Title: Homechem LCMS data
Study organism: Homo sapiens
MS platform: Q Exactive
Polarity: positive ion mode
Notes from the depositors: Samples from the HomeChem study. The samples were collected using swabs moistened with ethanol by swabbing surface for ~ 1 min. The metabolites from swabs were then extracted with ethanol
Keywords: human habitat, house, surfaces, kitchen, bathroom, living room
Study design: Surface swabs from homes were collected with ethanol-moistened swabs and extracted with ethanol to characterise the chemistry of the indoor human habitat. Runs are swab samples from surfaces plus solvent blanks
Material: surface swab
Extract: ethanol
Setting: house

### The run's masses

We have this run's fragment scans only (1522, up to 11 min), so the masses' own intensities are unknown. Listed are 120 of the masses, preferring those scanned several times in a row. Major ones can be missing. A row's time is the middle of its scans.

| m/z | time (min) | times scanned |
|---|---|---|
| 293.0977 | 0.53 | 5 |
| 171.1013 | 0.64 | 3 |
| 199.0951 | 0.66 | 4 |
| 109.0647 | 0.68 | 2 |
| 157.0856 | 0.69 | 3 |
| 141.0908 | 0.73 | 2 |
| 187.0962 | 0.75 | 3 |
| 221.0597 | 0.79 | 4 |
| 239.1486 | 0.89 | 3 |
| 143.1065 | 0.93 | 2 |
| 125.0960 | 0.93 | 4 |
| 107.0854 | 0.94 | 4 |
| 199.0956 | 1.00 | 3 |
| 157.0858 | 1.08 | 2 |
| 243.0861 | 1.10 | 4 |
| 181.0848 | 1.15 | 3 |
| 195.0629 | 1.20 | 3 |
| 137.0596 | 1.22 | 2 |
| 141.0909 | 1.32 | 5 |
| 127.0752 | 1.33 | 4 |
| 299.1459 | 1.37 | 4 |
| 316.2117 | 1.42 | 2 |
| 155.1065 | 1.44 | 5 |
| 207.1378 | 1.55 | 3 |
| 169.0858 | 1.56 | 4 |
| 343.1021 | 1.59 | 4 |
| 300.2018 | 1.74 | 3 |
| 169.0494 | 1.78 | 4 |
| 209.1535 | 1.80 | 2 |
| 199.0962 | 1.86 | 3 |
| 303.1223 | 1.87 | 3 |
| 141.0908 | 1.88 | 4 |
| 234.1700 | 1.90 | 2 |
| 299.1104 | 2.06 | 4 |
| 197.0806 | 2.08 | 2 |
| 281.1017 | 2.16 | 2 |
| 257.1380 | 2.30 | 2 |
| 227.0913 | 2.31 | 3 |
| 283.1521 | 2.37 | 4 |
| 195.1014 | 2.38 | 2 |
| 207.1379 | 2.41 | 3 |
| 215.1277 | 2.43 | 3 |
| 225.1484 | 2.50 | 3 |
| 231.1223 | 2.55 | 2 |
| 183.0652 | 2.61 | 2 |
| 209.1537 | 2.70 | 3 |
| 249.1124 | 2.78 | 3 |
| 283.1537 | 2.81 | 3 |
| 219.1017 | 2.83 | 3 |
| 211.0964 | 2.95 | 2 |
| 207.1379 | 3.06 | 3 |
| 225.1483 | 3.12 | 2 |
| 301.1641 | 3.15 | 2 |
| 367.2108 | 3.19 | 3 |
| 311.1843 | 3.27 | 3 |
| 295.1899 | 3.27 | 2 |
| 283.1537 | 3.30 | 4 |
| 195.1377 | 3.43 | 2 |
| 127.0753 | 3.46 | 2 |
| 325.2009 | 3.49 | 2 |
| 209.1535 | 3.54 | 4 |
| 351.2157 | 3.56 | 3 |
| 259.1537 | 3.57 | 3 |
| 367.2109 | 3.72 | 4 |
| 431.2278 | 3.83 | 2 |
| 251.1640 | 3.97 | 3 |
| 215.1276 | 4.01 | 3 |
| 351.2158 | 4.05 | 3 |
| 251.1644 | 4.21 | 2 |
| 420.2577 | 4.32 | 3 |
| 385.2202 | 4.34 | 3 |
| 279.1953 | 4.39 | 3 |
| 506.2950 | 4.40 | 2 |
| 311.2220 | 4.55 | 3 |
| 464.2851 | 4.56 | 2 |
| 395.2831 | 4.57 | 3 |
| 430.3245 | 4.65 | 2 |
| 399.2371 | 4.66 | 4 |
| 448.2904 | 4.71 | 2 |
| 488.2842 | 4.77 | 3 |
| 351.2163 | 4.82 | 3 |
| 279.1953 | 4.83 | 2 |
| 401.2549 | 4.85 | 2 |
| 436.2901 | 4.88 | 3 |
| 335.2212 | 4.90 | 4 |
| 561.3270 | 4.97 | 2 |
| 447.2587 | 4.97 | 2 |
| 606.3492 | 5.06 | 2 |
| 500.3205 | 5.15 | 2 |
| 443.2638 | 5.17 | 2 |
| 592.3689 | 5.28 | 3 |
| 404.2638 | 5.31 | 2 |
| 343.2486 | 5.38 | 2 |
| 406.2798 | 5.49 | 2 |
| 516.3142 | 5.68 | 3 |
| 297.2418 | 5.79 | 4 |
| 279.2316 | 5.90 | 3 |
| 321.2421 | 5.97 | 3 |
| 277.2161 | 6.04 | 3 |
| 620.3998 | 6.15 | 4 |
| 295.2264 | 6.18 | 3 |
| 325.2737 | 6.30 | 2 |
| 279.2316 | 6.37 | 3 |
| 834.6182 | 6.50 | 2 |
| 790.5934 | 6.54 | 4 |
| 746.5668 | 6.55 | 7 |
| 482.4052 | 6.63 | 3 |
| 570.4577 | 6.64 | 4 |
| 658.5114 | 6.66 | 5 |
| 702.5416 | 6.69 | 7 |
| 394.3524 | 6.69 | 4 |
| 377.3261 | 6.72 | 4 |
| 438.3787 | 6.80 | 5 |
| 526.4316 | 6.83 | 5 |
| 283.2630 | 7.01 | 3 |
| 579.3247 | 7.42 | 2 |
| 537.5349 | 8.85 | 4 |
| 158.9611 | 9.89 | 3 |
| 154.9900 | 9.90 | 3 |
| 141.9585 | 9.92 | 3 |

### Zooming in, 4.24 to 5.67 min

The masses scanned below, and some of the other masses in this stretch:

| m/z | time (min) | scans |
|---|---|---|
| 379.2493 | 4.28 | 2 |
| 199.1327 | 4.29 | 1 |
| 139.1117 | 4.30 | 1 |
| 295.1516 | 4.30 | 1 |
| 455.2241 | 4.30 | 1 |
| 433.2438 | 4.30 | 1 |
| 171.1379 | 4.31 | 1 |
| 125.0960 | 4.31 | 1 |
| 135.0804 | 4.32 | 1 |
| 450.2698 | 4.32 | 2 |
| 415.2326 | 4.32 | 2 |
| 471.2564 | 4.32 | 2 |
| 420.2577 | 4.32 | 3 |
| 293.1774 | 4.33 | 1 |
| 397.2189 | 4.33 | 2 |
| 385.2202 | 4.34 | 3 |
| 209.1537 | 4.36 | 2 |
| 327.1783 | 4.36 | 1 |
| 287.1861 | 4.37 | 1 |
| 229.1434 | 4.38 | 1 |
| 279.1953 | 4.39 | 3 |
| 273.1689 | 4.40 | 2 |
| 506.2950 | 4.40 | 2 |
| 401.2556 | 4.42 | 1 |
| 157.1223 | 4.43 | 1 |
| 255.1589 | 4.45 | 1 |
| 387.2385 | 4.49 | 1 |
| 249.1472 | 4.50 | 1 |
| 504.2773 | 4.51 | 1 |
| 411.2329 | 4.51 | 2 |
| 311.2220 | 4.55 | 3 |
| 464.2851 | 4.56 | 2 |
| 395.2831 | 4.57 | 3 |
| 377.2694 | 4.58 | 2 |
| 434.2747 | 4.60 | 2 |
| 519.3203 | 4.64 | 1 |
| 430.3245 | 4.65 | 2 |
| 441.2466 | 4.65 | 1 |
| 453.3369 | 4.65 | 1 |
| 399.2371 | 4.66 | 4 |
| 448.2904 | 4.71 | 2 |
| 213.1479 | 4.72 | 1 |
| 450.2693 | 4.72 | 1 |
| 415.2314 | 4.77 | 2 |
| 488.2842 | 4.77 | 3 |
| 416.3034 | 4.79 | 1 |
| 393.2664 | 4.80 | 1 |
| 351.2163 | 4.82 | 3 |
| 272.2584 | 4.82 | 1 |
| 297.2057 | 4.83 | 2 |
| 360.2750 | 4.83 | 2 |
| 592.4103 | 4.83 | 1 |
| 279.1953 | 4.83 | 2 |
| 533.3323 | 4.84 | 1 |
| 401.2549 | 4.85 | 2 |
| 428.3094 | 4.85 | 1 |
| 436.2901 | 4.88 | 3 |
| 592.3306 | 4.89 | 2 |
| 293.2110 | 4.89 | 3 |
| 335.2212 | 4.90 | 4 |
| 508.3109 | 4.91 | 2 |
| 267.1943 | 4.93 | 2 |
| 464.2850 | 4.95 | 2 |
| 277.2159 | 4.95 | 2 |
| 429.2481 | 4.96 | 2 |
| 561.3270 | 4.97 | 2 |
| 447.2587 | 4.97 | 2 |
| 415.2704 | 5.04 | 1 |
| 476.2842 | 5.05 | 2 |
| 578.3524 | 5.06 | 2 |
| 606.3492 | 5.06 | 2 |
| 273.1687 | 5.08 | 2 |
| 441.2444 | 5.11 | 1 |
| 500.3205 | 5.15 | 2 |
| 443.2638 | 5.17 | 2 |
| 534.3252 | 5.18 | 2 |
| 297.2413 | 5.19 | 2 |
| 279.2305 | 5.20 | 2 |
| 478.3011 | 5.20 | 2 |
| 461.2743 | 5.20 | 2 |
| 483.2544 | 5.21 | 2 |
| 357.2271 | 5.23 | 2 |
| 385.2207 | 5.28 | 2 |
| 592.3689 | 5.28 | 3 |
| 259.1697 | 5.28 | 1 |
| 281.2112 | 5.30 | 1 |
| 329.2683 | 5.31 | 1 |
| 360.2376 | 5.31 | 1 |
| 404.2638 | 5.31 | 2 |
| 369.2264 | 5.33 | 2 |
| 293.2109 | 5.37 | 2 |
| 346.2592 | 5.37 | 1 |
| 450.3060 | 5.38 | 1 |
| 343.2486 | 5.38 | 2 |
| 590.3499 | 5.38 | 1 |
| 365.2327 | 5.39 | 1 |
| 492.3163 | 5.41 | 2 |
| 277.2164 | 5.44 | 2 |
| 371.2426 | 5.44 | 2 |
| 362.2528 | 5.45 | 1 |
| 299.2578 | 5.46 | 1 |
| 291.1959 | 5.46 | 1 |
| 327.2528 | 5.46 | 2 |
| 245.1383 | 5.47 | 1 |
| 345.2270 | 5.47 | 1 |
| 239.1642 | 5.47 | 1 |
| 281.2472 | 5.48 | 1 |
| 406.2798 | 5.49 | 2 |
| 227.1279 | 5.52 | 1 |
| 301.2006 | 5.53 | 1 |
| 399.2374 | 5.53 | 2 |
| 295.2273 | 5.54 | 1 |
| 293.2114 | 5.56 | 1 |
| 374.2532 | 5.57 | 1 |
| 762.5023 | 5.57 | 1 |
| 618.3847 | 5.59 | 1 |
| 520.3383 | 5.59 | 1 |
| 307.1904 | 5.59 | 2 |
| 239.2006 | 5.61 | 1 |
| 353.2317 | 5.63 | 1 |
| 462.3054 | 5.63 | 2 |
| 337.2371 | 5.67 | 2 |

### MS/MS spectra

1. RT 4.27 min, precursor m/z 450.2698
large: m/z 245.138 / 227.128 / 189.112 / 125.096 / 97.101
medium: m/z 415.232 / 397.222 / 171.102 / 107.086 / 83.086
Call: Best ion formula, uncertain: C21H40NO9+.
Annotated peaks:
  415.232 C21H35O8+
  397.222 C21H33O7+
  245.138 C12H21O5+
  227.128 C12H19O4+
  189.112 C9H17O4+
  171.102 C9H15O3+
  107.086 C8H11+
  97.101 C7H13+
  83.086 C6H11+

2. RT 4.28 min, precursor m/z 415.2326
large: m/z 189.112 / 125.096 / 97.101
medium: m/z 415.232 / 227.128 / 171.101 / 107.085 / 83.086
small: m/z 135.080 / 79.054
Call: Ion formula C21H35O8+; adduct and structure open. Estimated probability 0.94.
Annotated peaks:
  415.232 C21H35O8+ (precursor)
  227.128 C12H19O4+
  189.112 C9H17O4+
  171.101 C9H15O3+
  107.085 C8H11+
  97.101 C7H13+
  83.086 C6H11+
  79.054 C6H7+

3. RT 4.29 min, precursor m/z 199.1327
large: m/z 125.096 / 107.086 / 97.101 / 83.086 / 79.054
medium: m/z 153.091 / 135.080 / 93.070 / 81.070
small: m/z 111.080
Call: Ion formula C11H19O3+; adduct and structure open. Estimated probability 1.00.
Chance of each structure for C11H20O4 [M+H-H2O]+:
  azelaic acid monoethyl ester, CCOC(=O)CCCCCCCC(=O)O 30%
  none of these 70%
Annotated peaks:
  153.091 C9H13O2+
  111.080 C7H11O+
  107.086 C8H11+
  97.101 C7H13+
  93.070 C7H9+
  83.086 C6H11+
  81.070 C6H9+
  79.054 C6H7+

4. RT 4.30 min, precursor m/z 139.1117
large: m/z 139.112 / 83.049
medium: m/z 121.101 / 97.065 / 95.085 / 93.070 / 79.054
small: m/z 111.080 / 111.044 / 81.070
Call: Ion formula C9H15O+; adduct and structure open. Estimated probability 1.00.
Annotated peaks:
  139.112 C9H15O+ (precursor)
  111.080 C7H11O+
  97.065 C6H9O+
  95.085 C7H11+
  93.070 C7H9+
  83.049 C5H7O+
  81.070 C6H9+
  79.054 C6H7+

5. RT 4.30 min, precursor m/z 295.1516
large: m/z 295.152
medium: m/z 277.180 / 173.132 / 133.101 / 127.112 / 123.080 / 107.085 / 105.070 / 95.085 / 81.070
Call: Ion formula C14H24NaO5+; adduct and structure open. Another ion of the same compound would help confirm this. Estimated probability 0.95.
Annotated peaks:
  295.152 C14H24NaO5+ (precursor)
  173.132 C13H17+
  133.101 C10H13+
  127.112 C8H15O+
  107.085 C8H11+
  105.070 C8H9+
  95.085 C7H11+
  81.070 C6H9+

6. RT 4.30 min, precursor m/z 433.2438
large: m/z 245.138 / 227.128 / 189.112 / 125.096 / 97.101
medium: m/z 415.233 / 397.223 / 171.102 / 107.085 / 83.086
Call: Best ion formula, uncertain: C21H37O9+.
Annotated peaks:
  415.233 C21H35O8+
  397.223 C21H33O7+
  245.138 C12H21O5+
  227.128 C12H19O4+
  189.112 C9H17O4+
  171.102 C9H15O3+
  107.085 C8H11+
  97.101 C7H13+
  83.086 C6H11+

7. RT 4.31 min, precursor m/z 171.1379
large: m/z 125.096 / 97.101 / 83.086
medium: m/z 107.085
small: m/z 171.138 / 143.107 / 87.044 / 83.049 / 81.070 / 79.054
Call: Ion formula C10H19O2+; adduct and structure open. Estimated probability 1.00.
Annotated peaks:
  171.138 C10H19O2+ (precursor)
  107.085 C8H11+
  97.101 C7H13+
  83.086 C6H11+
  81.070 C6H9+
  79.054 C6H7+

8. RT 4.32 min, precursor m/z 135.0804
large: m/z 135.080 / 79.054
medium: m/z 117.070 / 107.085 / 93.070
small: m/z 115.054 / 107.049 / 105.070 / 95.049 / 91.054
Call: Ion formula C9H11O+; adduct and structure open. May be an in-source fragment. Estimated probability 1.00.
Annotated peaks:
  117.070 C9H9+
  107.085 C8H11+
  107.049 C7H7O+
  105.070 C8H9+
  95.049 C6H7O+
  93.070 C7H9+
  91.054 C7H7+
  79.054 C6H7+

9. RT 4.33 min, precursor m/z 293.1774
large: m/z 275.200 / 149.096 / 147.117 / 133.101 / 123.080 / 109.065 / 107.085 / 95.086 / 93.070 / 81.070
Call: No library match. No formula scored well. Fragments with one fitting formula: 147.117 C11H15+, 133.101 C10H13+, 107.085 C8H11+, 95.086 C7H11+, 93.070 C7H9+, 81.070 C6H9+.

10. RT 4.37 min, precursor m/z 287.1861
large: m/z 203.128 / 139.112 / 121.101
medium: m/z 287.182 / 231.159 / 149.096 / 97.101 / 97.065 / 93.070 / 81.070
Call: Level 3: related to the [M+H]+ ion of 10-Methoxy-10-oxodecanoic acid, COC(=O)CCCCCCCCC(=O)O, with +C4H6O (+70.0419 Da). That gives C15H26O5 ([M+H]+). The link is tentative.
Annotated peaks:
  287.182 C15H27O5+ (precursor)
  203.128 C10H19O4+
  149.096 C10H13O+
  139.112 C9H15O+
  97.101 C7H13+
  97.065 C6H9O+
  93.070 C7H9+
  81.070 C6H9+

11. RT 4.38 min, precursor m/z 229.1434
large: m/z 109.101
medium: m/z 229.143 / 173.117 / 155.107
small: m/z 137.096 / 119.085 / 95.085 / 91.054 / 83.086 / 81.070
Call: C12H21O4+; most likely C12H20O4 as [M+H]+. No structure assigned. Estimated probability 0.92.
Annotated peaks:
  229.143 C12H21O4+ (precursor)
  173.117 C9H17O3+
  155.107 C9H15O2+
  137.096 C9H13O+
  119.085 C9H11+
  109.101 C8H13+
  95.085 C7H11+
  91.054 C7H7+
  83.086 C6H11+
  81.070 C6H9+

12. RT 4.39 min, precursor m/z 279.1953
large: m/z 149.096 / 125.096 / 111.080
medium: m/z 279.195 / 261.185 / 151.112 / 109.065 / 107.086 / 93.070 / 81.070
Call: Ion formula C17H27O3+; adduct and structure open. Estimated probability 1.00.
Annotated peaks:
  279.195 C17H27O3+ (precursor)
  261.185 C17H25O2+
  151.112 C10H15O+
  149.096 C10H13O+
  111.080 C7H11O+
  109.065 C7H9O+
  107.086 C8H11+
  93.070 C7H9+
  81.070 C6H9+

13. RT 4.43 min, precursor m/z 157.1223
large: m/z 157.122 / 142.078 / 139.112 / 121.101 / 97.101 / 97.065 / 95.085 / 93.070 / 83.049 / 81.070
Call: C9H17O2+; most likely C9H16O2 as [M+H]+. No structure assigned. Estimated probability 0.99.
Chance of each structure for C9H16O2 [M+H]+:
  Delta-nonalactone, CCCCC1CCCC(=O)O1 42%
  -Nonanolactone, CCCCCC1CCC(=O)O1 8%
  4-Oxononanal, CCCCCC(=O)CCC=O 3%
  none of these 47%
Annotated peaks:
  157.122 C9H17O2+ (precursor)
  139.112 C9H15O+
  97.101 C7H13+
  97.065 C6H9O+
  95.085 C7H11+
  93.070 C7H9+
  83.049 C5H7O+
  81.070 C6H9+

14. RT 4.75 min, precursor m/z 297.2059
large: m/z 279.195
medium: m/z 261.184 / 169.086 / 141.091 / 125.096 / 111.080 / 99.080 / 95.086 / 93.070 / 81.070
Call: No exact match. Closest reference: 3-(5,6-dihydroxyheptyl)-4-methyl-2H-furan-5-one, CC1=C(CCCCC(O)C(C)O)COC1=O ([M+H]+ 229.1434), shifted by +68.0626 (+C5H8). Likely C17H28O4, observed as [M+H]+. The formula is firmer than the structure.
Annotated peaks:
  279.195 C17H27O3+
  261.184 C17H25O2+
  169.086 C9H13O3+
  111.080 C7H11O+
  99.080 C6H11O+
  95.086 C7H11+
  93.070 C7H9+
  81.070 C6H9+

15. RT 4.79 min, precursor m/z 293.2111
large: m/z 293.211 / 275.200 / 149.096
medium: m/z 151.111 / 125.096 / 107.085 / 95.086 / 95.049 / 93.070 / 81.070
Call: Ion formula C18H29O3+; adduct and structure open. Estimated probability 1.00.
Annotated peaks:
  293.211 C18H29O3+ (precursor)
  275.200 C18H27O2+
  151.111 C10H15O+
  149.096 C10H13O+
  107.085 C8H11+
  95.086 C7H11+
  95.049 C6H7O+
  93.070 C7H9+
  81.070 C6H9+

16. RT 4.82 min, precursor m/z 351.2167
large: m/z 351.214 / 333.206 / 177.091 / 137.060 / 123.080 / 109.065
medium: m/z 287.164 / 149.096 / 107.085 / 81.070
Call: Ion formula C20H31O5+; adduct and structure open. Estimated probability 1.00.
Annotated peaks:
  351.214 C20H31O5+ (precursor)
  333.206 C20H29O4+
  287.164 C18H23O3+
  177.091 C11H13O2+
  149.096 C10H13O+
  137.060 C8H9O2+
  109.065 C7H9O+
  107.085 C8H11+
  81.070 C6H9+

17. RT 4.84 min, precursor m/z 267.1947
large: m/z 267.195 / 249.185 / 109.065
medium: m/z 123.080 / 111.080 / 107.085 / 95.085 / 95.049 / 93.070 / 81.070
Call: Ion formula C16H27O3+; adduct and structure open. Estimated probability 1.00.
Annotated peaks:
  267.195 C16H27O3+ (precursor)
  249.185 C16H25O2+
  111.080 C7H11O+
  109.065 C7H9O+
  107.085 C8H11+
  95.085 C7H11+
  95.049 C6H7O+
  93.070 C7H9+
  81.070 C6H9+

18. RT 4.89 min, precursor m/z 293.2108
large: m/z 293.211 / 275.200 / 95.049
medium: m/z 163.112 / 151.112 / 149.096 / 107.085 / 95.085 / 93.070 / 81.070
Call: Ion formula C18H29O3+; adduct and structure open. Estimated probability 1.00.
Annotated peaks:
  293.211 C18H29O3+ (precursor)
  275.200 C18H27O2+
  163.112 C11H15O+
  151.112 C10H15O+
  149.096 C10H13O+
  107.085 C8H11+
  95.085 C7H11+
  95.049 C6H7O+
  93.070 C7H9+
  81.070 C6H9+

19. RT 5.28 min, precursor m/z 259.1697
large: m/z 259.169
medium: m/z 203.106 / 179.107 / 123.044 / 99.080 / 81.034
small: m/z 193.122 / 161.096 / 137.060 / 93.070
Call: Best ion formula, uncertain: C17H23O2+. Estimated probability 0.55.
Annotated peaks:
  259.169 C17H23O2+ (precursor)
  203.106 C13H15O2+
  193.122 C12H17O2+
  179.107 C11H15O2+
  161.096 C11H13O+
  137.060 C8H9O2+
  123.044 C7H7O2+
  99.080 C6H11O+
  93.070 C7H9+
  81.034 C5H5O+

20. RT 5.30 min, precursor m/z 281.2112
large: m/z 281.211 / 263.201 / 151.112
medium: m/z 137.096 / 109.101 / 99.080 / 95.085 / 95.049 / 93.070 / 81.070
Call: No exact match. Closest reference: FA 18:2;O ([M+H]+ 297.2424), shifted by -16.0313 (-CH4). Ion C17H29O3+, neutral C17H28O3. Treat the relationship as a lead only.
Annotated peaks:
  281.211 C17H29O3+ (precursor)
  263.201 C17H27O2+
  151.112 C10H15O+
  137.096 C9H13O+
  109.101 C8H13+
  99.080 C6H11O+
  95.085 C7H11+
  95.049 C6H7O+
  93.070 C7H9+
  81.070 C6H9+

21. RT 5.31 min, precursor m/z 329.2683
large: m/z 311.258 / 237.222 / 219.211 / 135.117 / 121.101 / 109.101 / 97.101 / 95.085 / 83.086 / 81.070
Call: C19H37O4+; most likely C19H36O4 as [M+H]+. No structure assigned. Estimated probability 0.97.
Annotated peaks:
  311.258 C19H35O3+
  237.222 C16H29O+
  219.211 C16H27+
  135.117 C10H15+
  109.101 C8H13+
  97.101 C7H13+
  95.085 C7H11+
  83.086 C6H11+
  81.070 C6H9+

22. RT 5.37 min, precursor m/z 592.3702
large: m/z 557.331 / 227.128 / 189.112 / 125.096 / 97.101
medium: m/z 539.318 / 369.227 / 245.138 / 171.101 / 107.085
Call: C29H54NO11+; most likely C29H50O11 as [M+NH4]+. No structure assigned. Estimated probability 0.97.
Annotated peaks:
  557.331 C29H49O10+
  369.227 C20H33O6+
  245.138 C12H21O5+
  227.128 C12H19O4+
  189.112 C9H17O4+
  171.101 C9H15O3+
  107.085 C8H11+
  97.101 C7H13+

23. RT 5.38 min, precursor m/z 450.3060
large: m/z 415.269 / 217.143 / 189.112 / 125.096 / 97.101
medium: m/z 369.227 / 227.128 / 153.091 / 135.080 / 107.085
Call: Ion formula C22H44NO8+; adduct and structure open. Estimated probability 0.98.
Annotated peaks:
  415.269 C22H39O7+
  369.227 C20H33O6+
  227.128 C12H19O4+
  217.143 C11H21O4+
  189.112 C9H17O4+
  153.091 C9H13O2+
  107.085 C8H11+
  97.101 C7H13+

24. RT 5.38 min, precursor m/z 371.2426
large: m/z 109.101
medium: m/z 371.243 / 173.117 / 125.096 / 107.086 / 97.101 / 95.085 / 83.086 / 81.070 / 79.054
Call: Best ion formula, uncertain: C20H35O6+. Estimated probability 0.82.
Annotated peaks:
  371.243 C20H35O6+ (precursor)
  173.117 C9H17O3+
  109.101 C8H13+
  107.086 C8H11+
  97.101 C7H13+
  95.085 C7H11+
  83.086 C6H11+
  81.070 C6H9+
  79.054 C6H7+

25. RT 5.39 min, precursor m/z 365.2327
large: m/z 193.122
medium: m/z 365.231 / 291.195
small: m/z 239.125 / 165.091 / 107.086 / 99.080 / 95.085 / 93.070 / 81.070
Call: Ion formula C21H33O5+; adduct and structure open. Estimated probability 0.95.
Annotated peaks:
  365.231 C21H33O5+ (precursor)
  291.195 C18H27O3+
  193.122 C12H17O2+
  165.091 C10H13O2+
  107.086 C8H11+
  99.080 C6H11O+
  95.085 C7H11+
  93.070 C7H9+
  81.070 C6H9+

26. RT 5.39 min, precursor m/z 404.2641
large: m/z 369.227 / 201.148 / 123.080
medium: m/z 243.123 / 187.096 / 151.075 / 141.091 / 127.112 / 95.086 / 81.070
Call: Best ion formula, uncertain: C20H38NO7+. Estimated probability 0.81.
Annotated peaks:
  369.227 C20H33O6+
  243.123 C12H19O5+
  201.148 C11H21O3+
  187.096 C9H15O4+
  151.075 C9H11O2+
  141.091 C8H13O2+
  127.112 C8H15O+
  95.086 C7H11+
  81.070 C6H9+

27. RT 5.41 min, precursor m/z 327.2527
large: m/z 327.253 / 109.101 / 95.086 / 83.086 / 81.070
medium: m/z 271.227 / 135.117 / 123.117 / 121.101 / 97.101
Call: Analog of MG 18:2; mass difference -28.0313, -C2H4. Formula C19H34O4, [M+H]+. The scaffold is a hypothesis.
Annotated peaks:
  327.253 C19H35O4+ (precursor)
  135.117 C10H15+
  123.117 C9H15+
  109.101 C8H13+
  97.101 C7H13+
  95.086 C7H11+
  83.086 C6H11+
  81.070 C6H9+

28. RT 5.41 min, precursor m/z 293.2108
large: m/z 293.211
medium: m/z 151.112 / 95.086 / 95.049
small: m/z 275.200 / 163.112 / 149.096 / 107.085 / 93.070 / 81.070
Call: Ion formula C18H29O3+; adduct and structure open. Estimated probability 1.00.
Annotated peaks:
  293.211 C18H29O3+ (precursor)
  275.200 C18H27O2+
  163.112 C11H15O+
  151.112 C10H15O+
  149.096 C10H13O+
  107.085 C8H11+
  95.086 C7H11+
  95.049 C6H7O+
  93.070 C7H9+
  81.070 C6H9+

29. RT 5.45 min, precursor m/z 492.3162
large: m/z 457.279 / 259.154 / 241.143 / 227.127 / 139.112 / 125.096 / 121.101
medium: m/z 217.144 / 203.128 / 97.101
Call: C24H46NO9+; most likely C24H42O9 as [M+NH4]+. No structure assigned. Estimated probability 1.00.
Annotated peaks:
  457.279 C24H41O8+
  259.154 C13H23O5+
  241.143 C13H21O4+
  227.127 C12H19O4+
  217.144 C11H21O4+
  203.128 C10H19O4+
  139.112 C9H15O+
  97.101 C7H13+

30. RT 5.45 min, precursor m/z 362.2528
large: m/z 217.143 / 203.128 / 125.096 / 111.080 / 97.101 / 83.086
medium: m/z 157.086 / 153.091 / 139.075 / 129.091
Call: Ion formula C18H36NO6+; adduct and structure open. Estimated probability 0.95. Likely class: Fatty Acyls.
Annotated peaks:
  217.143 C11H21O4+
  203.128 C10H19O4+
  157.086 C8H13O3+
  153.091 C9H13O2+
  139.075 C8H11O2+
  129.091 C7H13O2+
  111.080 C7H11O+
  97.101 C7H13+
  83.086 C6H11+

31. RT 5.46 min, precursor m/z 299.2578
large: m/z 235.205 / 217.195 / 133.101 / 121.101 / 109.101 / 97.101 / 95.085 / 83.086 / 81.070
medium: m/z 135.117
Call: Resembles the [M+H]+ spectrum of FA 18:2 (m/z 281.2475); the precursor differs by +H2O. Ion formula C18H35O3+. Treat the relationship as a lead only.
Annotated peaks:
  135.117 C10H15+
  133.101 C10H13+
  109.101 C8H13+
  97.101 C7H13+
  95.085 C7H11+
  83.086 C6H11+
  81.070 C6H9+

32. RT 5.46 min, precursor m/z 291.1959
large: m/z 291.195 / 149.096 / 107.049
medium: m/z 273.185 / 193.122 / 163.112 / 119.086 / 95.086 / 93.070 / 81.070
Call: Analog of FA 18:4; mass difference +13.9793, +O -H2. So [M+H]+ of C18H26O3. The scaffold is a hypothesis.
Annotated peaks:
  291.195 C18H27O3+ (precursor)
  273.185 C18H25O2+
  163.112 C11H15O+
  149.096 C10H13O+
  119.086 C9H11+
  107.049 C7H7O+
  95.086 C7H11+
  93.070 C7H9+
  81.070 C6H9+

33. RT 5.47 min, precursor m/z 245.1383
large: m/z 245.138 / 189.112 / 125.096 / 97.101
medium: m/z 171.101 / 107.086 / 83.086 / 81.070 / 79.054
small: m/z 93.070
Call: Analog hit: Diethyl 2-methyl-3-oxosuccinate | CCOC(=O)C(=O)C(C)C(=O)OCC | [M+H]+ | delta +42.0470 | +C3H6. Ion C12H21O5+, neutral C12H20O5. The link is tentative.
Annotated peaks:
  245.138 C12H21O5+ (precursor)
  189.112 C9H17O4+
  171.101 C9H15O3+
  107.086 C8H11+
  97.101 C7H13+
  93.070 C7H9+
  83.086 C6H11+
  81.070 C6H9+
  79.054 C6H7+

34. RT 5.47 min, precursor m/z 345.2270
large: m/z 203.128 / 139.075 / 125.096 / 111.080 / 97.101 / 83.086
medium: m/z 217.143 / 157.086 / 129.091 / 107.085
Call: C18H33O6+; most likely C18H32O6 as [M+H]+. No structure assigned. Estimated probability 0.96.
Annotated peaks:
  217.143 C11H21O4+
  203.128 C10H19O4+
  157.086 C8H13O3+
  139.075 C8H11O2+
  129.091 C7H13O2+
  111.080 C7H11O+
  107.085 C8H11+
  97.101 C7H13+
  83.086 C6H11+

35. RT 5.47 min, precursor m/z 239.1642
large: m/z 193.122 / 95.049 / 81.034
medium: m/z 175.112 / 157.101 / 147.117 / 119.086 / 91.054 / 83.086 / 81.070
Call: Ion formula C14H23O3+; adduct and structure open. Estimated probability 1.00.
Annotated peaks:
  193.122 C12H17O2+
  175.112 C12H15O+
  157.101 C12H13+
  147.117 C11H15+
  119.086 C9H11+
  95.049 C6H7O+
  91.054 C7H7+
  83.086 C6H11+
  81.070 C6H9+
  81.034 C5H5O+

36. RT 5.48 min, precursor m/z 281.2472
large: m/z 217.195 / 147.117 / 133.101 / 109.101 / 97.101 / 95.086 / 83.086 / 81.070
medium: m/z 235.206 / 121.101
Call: Ion formula C18H33O2+; adduct and structure open. Estimated probability 1.00.
Annotated peaks:
  235.206 C16H27O+
  217.195 C16H25+
  147.117 C11H15+
  133.101 C10H13+
  109.101 C8H13+
  97.101 C7H13+
  95.086 C7H11+
  83.086 C6H11+
  81.070 C6H9+

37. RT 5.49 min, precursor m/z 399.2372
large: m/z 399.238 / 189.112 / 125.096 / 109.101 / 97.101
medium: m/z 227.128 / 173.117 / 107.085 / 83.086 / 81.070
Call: Ion formula C21H35O7+; adduct and structure open. May be an in-source fragment. Estimated probability 0.94.
Annotated peaks:
  399.238 C21H35O7+ (precursor)
  227.128 C12H19O4+
  189.112 C9H17O4+
  173.117 C9H17O3+
  109.101 C8H13+
  107.085 C8H11+
  97.101 C7H13+
  83.086 C6H11+
  81.070 C6H9+

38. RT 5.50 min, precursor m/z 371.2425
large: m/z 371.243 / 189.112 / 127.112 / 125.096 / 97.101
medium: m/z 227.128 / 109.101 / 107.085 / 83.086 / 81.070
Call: Best ion formula, uncertain: C20H35O6+. Estimated probability 0.88.
Annotated peaks:
  371.243 C20H35O6+ (precursor)
  227.128 C12H19O4+
  189.112 C9H17O4+
  127.112 C8H15O+
  109.101 C8H13+
  107.085 C8H11+
  97.101 C7H13+
  83.086 C6H11+
  81.070 C6H9+

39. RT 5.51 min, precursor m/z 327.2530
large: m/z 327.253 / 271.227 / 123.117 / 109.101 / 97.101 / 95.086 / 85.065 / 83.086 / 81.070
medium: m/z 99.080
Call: Level 3: related to FA 18:2;O, with +CH2O (+30.0106 Da). So [M+H]+ of C19H34O4. The link is tentative.
Annotated peaks:
  327.253 C19H35O4+ (precursor)
  123.117 C9H15+
  109.101 C8H13+
  99.080 C6H11O+
  97.101 C7H13+
  95.086 C7H11+
  85.065 C5H9O+
  83.086 C6H11+
  81.070 C6H9+

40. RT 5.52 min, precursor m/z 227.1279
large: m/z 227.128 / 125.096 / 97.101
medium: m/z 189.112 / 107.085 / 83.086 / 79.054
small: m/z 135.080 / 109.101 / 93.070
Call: Ion formula C12H19O4+; adduct and structure open. May be an in-source fragment. Estimated probability 1.00.
Annotated peaks:
  227.128 C12H19O4+ (precursor)
  189.112 C9H17O4+
  109.101 C8H13+
  107.085 C8H11+
  97.101 C7H13+
  93.070 C7H9+
  83.086 C6H11+
  79.054 C6H7+

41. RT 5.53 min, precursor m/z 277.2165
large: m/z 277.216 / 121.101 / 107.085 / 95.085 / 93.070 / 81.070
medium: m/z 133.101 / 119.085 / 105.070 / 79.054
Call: Ion formula C18H29O2+; adduct and structure open. May be an in-source fragment. Estimated probability 1.00.
Annotated peaks:
  277.216 C18H29O2+ (precursor)
  133.101 C10H13+
  119.085 C9H11+
  107.085 C8H11+
  105.070 C8H9+
  95.085 C7H11+
  93.070 C7H9+
  81.070 C6H9+
  79.054 C6H7+

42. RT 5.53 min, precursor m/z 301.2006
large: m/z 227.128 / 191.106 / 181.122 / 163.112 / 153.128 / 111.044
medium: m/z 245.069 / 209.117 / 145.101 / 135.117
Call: C16H29O5+; most likely C16H28O5 as [M+H]+. No structure assigned. Estimated probability 0.95.
Chance of each structure for C16H28O5 [M+H]+:
  diethyl 4-oxododecanedioate, CCOC(=O)CCCCCCCC(=O)CCC(=O)OCC 47%
  none of these 53%
Annotated peaks:
  227.128 C12H19O4+
  181.122 C11H17O2+
  163.112 C11H15O+
  153.128 C10H17O+
  145.101 C11H13+
  135.117 C10H15+
  111.044 C6H7O2+

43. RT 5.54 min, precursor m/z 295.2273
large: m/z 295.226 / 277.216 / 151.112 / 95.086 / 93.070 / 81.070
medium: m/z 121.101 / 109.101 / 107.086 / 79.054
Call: Ion formula C18H31O3+; adduct and structure open. Estimated probability 1.00.
Annotated peaks:
  295.226 C18H31O3+ (precursor)
  277.216 C18H29O2+
  151.112 C10H15O+
  109.101 C8H13+
  107.086 C8H11+
  95.086 C7H11+
  93.070 C7H9+
  81.070 C6H9+
  79.054 C6H7+

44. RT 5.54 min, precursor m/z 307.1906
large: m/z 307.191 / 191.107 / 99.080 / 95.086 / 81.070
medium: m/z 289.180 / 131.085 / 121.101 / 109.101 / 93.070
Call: Ion formula C18H27O4+; adduct and structure open. Estimated probability 1.00.
Annotated peaks:
  307.191 C18H27O4+ (precursor)
  289.180 C18H25O3+
  191.107 C12H15O2+
  131.085 C10H11+
  109.101 C8H13+
  99.080 C6H11O+
  95.086 C7H11+
  93.070 C7H9+
  81.070 C6H9+

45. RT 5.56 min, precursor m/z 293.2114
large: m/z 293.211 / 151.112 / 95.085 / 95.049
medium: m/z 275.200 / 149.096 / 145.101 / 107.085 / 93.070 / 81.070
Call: Ion formula C18H29O3+; adduct and structure open. Estimated probability 1.00.
Annotated peaks:
  293.211 C18H29O3+ (precursor)
  275.200 C18H27O2+
  151.112 C10H15O+
  149.096 C10H13O+
  145.101 C11H13+
  107.085 C8H11+
  95.085 C7H11+
  95.049 C6H7O+
  93.070 C7H9+
  81.070 C6H9+

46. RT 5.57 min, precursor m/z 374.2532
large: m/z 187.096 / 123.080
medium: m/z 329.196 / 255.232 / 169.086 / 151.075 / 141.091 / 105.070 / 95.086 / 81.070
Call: Best ion formula, uncertain: C19H36NO6+. Another ion of the same compound would help confirm this. Estimated probability 0.73.
Annotated peaks:
  329.196 C17H29O6+
  255.232 C16H31O2+
  187.096 C9H15O4+
  169.086 C9H13O3+
  151.075 C9H11O2+
  141.091 C8H13O2+
  105.070 C8H9+
  95.086 C7H11+
  81.070 C6H9+

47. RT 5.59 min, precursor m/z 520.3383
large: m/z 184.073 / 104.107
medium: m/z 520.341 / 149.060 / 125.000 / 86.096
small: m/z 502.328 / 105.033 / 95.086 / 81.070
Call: lysophosphatidylcholine; LPC 18:2; C26H50NO7P; [M+H]+. Double-bond position and branching are not determined.
Annotated peaks:
  520.341 C26H51NO7P+ (precursor)
  502.328 C26H49NO6P+
  184.073 C5H15NO4P+
  149.060 C9H9O2+
  125.000 C2H6O4P+
  104.107 C5H14NO+
  86.096 C5H12N+

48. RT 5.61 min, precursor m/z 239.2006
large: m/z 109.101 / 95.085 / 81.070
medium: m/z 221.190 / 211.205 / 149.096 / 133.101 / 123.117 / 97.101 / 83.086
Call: Ion formula C15H27O2+; adduct and structure open. Estimated probability 1.00.
Annotated peaks:
  221.190 C15H25O+
  211.205 C14H27O+
  123.117 C9H15+
  109.101 C8H13+
  97.101 C7H13+
  95.085 C7H11+
  83.086 C6H11+
  81.070 C6H9+

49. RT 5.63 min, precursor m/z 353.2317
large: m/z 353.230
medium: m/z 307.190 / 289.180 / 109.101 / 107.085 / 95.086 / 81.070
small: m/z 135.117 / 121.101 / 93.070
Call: Ion formula C20H33O5+; adduct and structure open. Estimated probability 0.97.
Annotated peaks:
  353.230 C20H33O5+ (precursor)
  307.190 C18H27O4+
  289.180 C18H25O3+
  135.117 C10H15+
  109.101 C8H13+
  107.085 C8H11+
  95.086 C7H11+
  93.070 C7H9+
  81.070 C6H9+

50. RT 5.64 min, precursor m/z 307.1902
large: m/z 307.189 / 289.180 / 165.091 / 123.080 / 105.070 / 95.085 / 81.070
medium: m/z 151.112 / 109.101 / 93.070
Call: Ion formula C18H27O4+; adduct and structure open. Estimated probability 1.00.
Annotated peaks:
  307.189 C18H27O4+ (precursor)
  289.180 C18H25O3+
  165.091 C10H13O2+
  151.112 C10H15O+
  109.101 C8H13+
  105.070 C8H9+
  95.085 C7H11+
  93.070 C7H9+
  81.070 C6H9+

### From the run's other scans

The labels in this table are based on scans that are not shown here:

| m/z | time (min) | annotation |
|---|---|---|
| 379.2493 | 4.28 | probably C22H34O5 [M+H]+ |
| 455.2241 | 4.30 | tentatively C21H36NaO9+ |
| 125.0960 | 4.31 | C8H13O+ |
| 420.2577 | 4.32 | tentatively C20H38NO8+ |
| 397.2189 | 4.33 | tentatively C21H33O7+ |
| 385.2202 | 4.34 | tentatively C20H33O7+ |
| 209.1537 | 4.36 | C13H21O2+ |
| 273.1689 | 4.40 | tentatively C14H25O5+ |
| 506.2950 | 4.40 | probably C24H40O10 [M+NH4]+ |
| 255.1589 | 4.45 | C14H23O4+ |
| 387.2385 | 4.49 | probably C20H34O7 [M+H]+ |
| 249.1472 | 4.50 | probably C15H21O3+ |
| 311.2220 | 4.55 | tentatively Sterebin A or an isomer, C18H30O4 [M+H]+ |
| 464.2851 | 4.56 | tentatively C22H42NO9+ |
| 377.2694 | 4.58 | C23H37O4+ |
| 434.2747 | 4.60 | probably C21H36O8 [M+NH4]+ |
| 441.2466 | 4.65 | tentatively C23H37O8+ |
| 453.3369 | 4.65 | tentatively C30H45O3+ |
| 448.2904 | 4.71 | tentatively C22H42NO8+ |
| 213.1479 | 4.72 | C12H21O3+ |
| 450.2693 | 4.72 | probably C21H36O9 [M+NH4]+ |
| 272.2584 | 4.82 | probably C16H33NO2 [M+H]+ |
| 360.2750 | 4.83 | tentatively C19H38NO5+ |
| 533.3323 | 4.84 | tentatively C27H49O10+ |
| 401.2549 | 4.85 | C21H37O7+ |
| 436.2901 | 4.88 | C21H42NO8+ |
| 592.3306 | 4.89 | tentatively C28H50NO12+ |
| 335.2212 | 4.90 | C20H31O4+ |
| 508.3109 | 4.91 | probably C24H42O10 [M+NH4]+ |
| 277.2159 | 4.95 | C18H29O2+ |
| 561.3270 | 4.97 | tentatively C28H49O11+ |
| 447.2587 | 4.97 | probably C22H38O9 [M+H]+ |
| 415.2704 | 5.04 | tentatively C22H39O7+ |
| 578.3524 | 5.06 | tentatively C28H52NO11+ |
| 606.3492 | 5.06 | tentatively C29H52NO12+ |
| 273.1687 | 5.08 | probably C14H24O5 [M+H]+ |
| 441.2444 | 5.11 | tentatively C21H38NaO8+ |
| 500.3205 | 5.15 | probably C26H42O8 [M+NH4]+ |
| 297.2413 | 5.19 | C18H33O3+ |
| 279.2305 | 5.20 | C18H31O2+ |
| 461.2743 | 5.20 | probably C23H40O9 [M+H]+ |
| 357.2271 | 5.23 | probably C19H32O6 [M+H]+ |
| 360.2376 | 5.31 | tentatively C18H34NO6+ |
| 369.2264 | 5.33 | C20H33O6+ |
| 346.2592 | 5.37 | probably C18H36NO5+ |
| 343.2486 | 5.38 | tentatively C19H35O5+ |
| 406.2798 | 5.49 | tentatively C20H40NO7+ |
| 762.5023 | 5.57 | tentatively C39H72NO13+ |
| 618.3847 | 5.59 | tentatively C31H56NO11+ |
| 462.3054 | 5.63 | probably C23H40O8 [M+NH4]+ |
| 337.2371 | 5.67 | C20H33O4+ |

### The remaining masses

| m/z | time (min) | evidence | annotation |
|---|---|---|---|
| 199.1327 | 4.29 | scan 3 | C11H19O3+ |
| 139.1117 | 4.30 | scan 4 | C9H15O+ |
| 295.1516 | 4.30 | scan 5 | probably C14H24NaO5+ |
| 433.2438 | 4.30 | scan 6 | tentatively C21H37O9+ |
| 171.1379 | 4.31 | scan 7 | C10H19O2+ |
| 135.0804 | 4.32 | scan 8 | C9H11O+ |
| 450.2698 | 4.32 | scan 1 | tentatively C21H40NO9+ |
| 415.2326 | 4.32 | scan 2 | C21H35O8+ |
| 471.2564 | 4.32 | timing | probably [M+H-H2O]+ of the molecule that gives 506.2950 (C24H40O10) |
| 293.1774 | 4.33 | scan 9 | unassigned |
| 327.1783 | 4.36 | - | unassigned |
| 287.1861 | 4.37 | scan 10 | probably C15H26O5 [M+H]+ |
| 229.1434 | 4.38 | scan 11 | probably C12H20O4 [M+H]+ |
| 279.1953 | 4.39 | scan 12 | C17H27O3+ |
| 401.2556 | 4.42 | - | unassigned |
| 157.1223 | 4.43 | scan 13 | probably C9H16O2 [M+H]+ |
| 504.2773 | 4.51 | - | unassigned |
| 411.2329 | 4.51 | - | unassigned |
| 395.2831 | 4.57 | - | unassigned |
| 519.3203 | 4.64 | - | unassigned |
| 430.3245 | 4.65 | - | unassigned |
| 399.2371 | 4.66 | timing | probably [M+H-H2O]+ of the molecule that gives 434.2747 (C21H36O8) |
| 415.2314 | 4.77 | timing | probably [M+H-H2O]+ of the molecule that gives 450.2693 (C21H36O9) |
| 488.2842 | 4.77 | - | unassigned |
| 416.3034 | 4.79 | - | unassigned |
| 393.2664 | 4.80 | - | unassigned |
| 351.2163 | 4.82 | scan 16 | C20H31O5+ |
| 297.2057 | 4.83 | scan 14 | probably C17H28O4 [M+H]+ |
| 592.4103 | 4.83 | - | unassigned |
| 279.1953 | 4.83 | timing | probably [M+H-H2O]+ of the molecule that gives 297.2057 (C17H28O4) |
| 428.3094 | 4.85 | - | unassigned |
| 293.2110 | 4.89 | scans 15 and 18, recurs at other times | C18H29O3+ (perhaps background, or a peak's tail) |
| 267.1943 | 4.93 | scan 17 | C16H27O3+ |
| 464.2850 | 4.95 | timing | probably [M+NH4]+ of the molecule that gives 447.2587 (C22H38O9) |
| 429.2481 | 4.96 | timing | probably [M+H-H2O]+ of the molecule that gives 447.2587 (C22H38O9) |
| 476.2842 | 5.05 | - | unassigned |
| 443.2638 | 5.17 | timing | probably [M+H-H2O]+ of the molecule that gives 461.2743 (C23H40O9) |
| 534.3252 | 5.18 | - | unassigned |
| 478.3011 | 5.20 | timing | probably [M+NH4]+ of the molecule that gives 461.2743 (C23H40O9) |
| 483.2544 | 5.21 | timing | probably [M+Na]+ of the molecule that gives 461.2743 (C23H40O9) |
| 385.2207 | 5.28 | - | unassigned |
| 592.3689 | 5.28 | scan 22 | probably C29H50O11 [M+NH4]+ |
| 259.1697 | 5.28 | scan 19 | tentatively C17H23O2+ |
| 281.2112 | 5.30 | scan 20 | probably C17H28O3 [M+H]+ |
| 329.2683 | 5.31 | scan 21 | probably C19H36O4 [M+H]+ |
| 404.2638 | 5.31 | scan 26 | tentatively C20H38NO7+ |
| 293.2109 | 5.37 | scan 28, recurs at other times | C18H29O3+ (perhaps background, or a peak's tail) |
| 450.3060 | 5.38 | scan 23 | C22H44NO8+ |
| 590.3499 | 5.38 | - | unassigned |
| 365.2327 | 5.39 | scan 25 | C21H33O5+ |
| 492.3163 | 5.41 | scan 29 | probably C24H42O9 [M+NH4]+ |
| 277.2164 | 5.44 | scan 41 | C18H29O2+ |
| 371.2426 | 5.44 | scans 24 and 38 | tentatively C20H35O6+ |
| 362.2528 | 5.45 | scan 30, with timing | probably [M+NH4]+ of the molecule that gives 345.2270 (C18H32O6) |
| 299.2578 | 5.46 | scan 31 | C18H35O3+ |
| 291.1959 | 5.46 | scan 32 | probably C18H26O3 [M+H]+ |
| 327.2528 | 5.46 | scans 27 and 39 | probably C19H34O4 [M+H]+ |
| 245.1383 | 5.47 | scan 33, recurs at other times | probably C12H20O5 [M+H]+ (perhaps background, or a peak's tail) |
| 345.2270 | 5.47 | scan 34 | probably C18H32O6 [M+H]+ |
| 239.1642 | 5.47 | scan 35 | C14H23O3+ |
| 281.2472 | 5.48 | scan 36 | C18H33O2+ |
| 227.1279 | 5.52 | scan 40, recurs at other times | C12H19O4+ (perhaps background, or a peak's tail) |
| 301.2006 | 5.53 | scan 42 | probably C16H28O5 [M+H]+ |
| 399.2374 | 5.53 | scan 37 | C21H35O7+ |
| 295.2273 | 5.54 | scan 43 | C18H31O3+ |
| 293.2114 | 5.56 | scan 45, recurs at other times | C18H29O3+ (perhaps background, or a peak's tail) |
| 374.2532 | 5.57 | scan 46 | tentatively C19H36NO6+ |
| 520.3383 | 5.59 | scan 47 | LPC 18:2, C26H50NO7P [M+H]+ |
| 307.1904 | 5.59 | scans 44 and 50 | C18H27O4+ |
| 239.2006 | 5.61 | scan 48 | C15H27O2+ |
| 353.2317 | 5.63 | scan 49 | C20H33O5+ |

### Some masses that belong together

- At 4.40 min, 2 masses probably come from one molecule, C24H40O10: 506.2950 [M+NH4]+ and 471.2564 [M+H-H2O]+.
- At 4.60 min, 2 masses probably come from one molecule, C21H36O8: 434.2747 [M+NH4]+ and 399.2371 [M+H-H2O]+.
- At 4.72 min, 2 masses probably come from one molecule, C21H36O9: 450.2693 [M+NH4]+ and 415.2314 [M+H-H2O]+.
- At 4.83 min, 2 masses probably come from one molecule, C17H28O4: 297.2057 [M+H]+ and 279.1953 [M+H-H2O]+.
- At 4.97 min, 3 masses probably come from one molecule, C22H38O9: 447.2587 [M+H]+, 464.2850 [M+NH4]+ and 429.2481 [M+H-H2O]+.
- At 5.20 min, 4 masses probably come from one molecule, C23H40O9: 461.2743 [M+H]+, 483.2544 [M+Na]+, 478.3011 [M+NH4]+ and 443.2638 [M+H-H2O]+.
- At 5.47 min, 2 masses probably come from one molecule, C18H32O6: 345.2270 [M+H]+ and 362.2528 [M+NH4]+.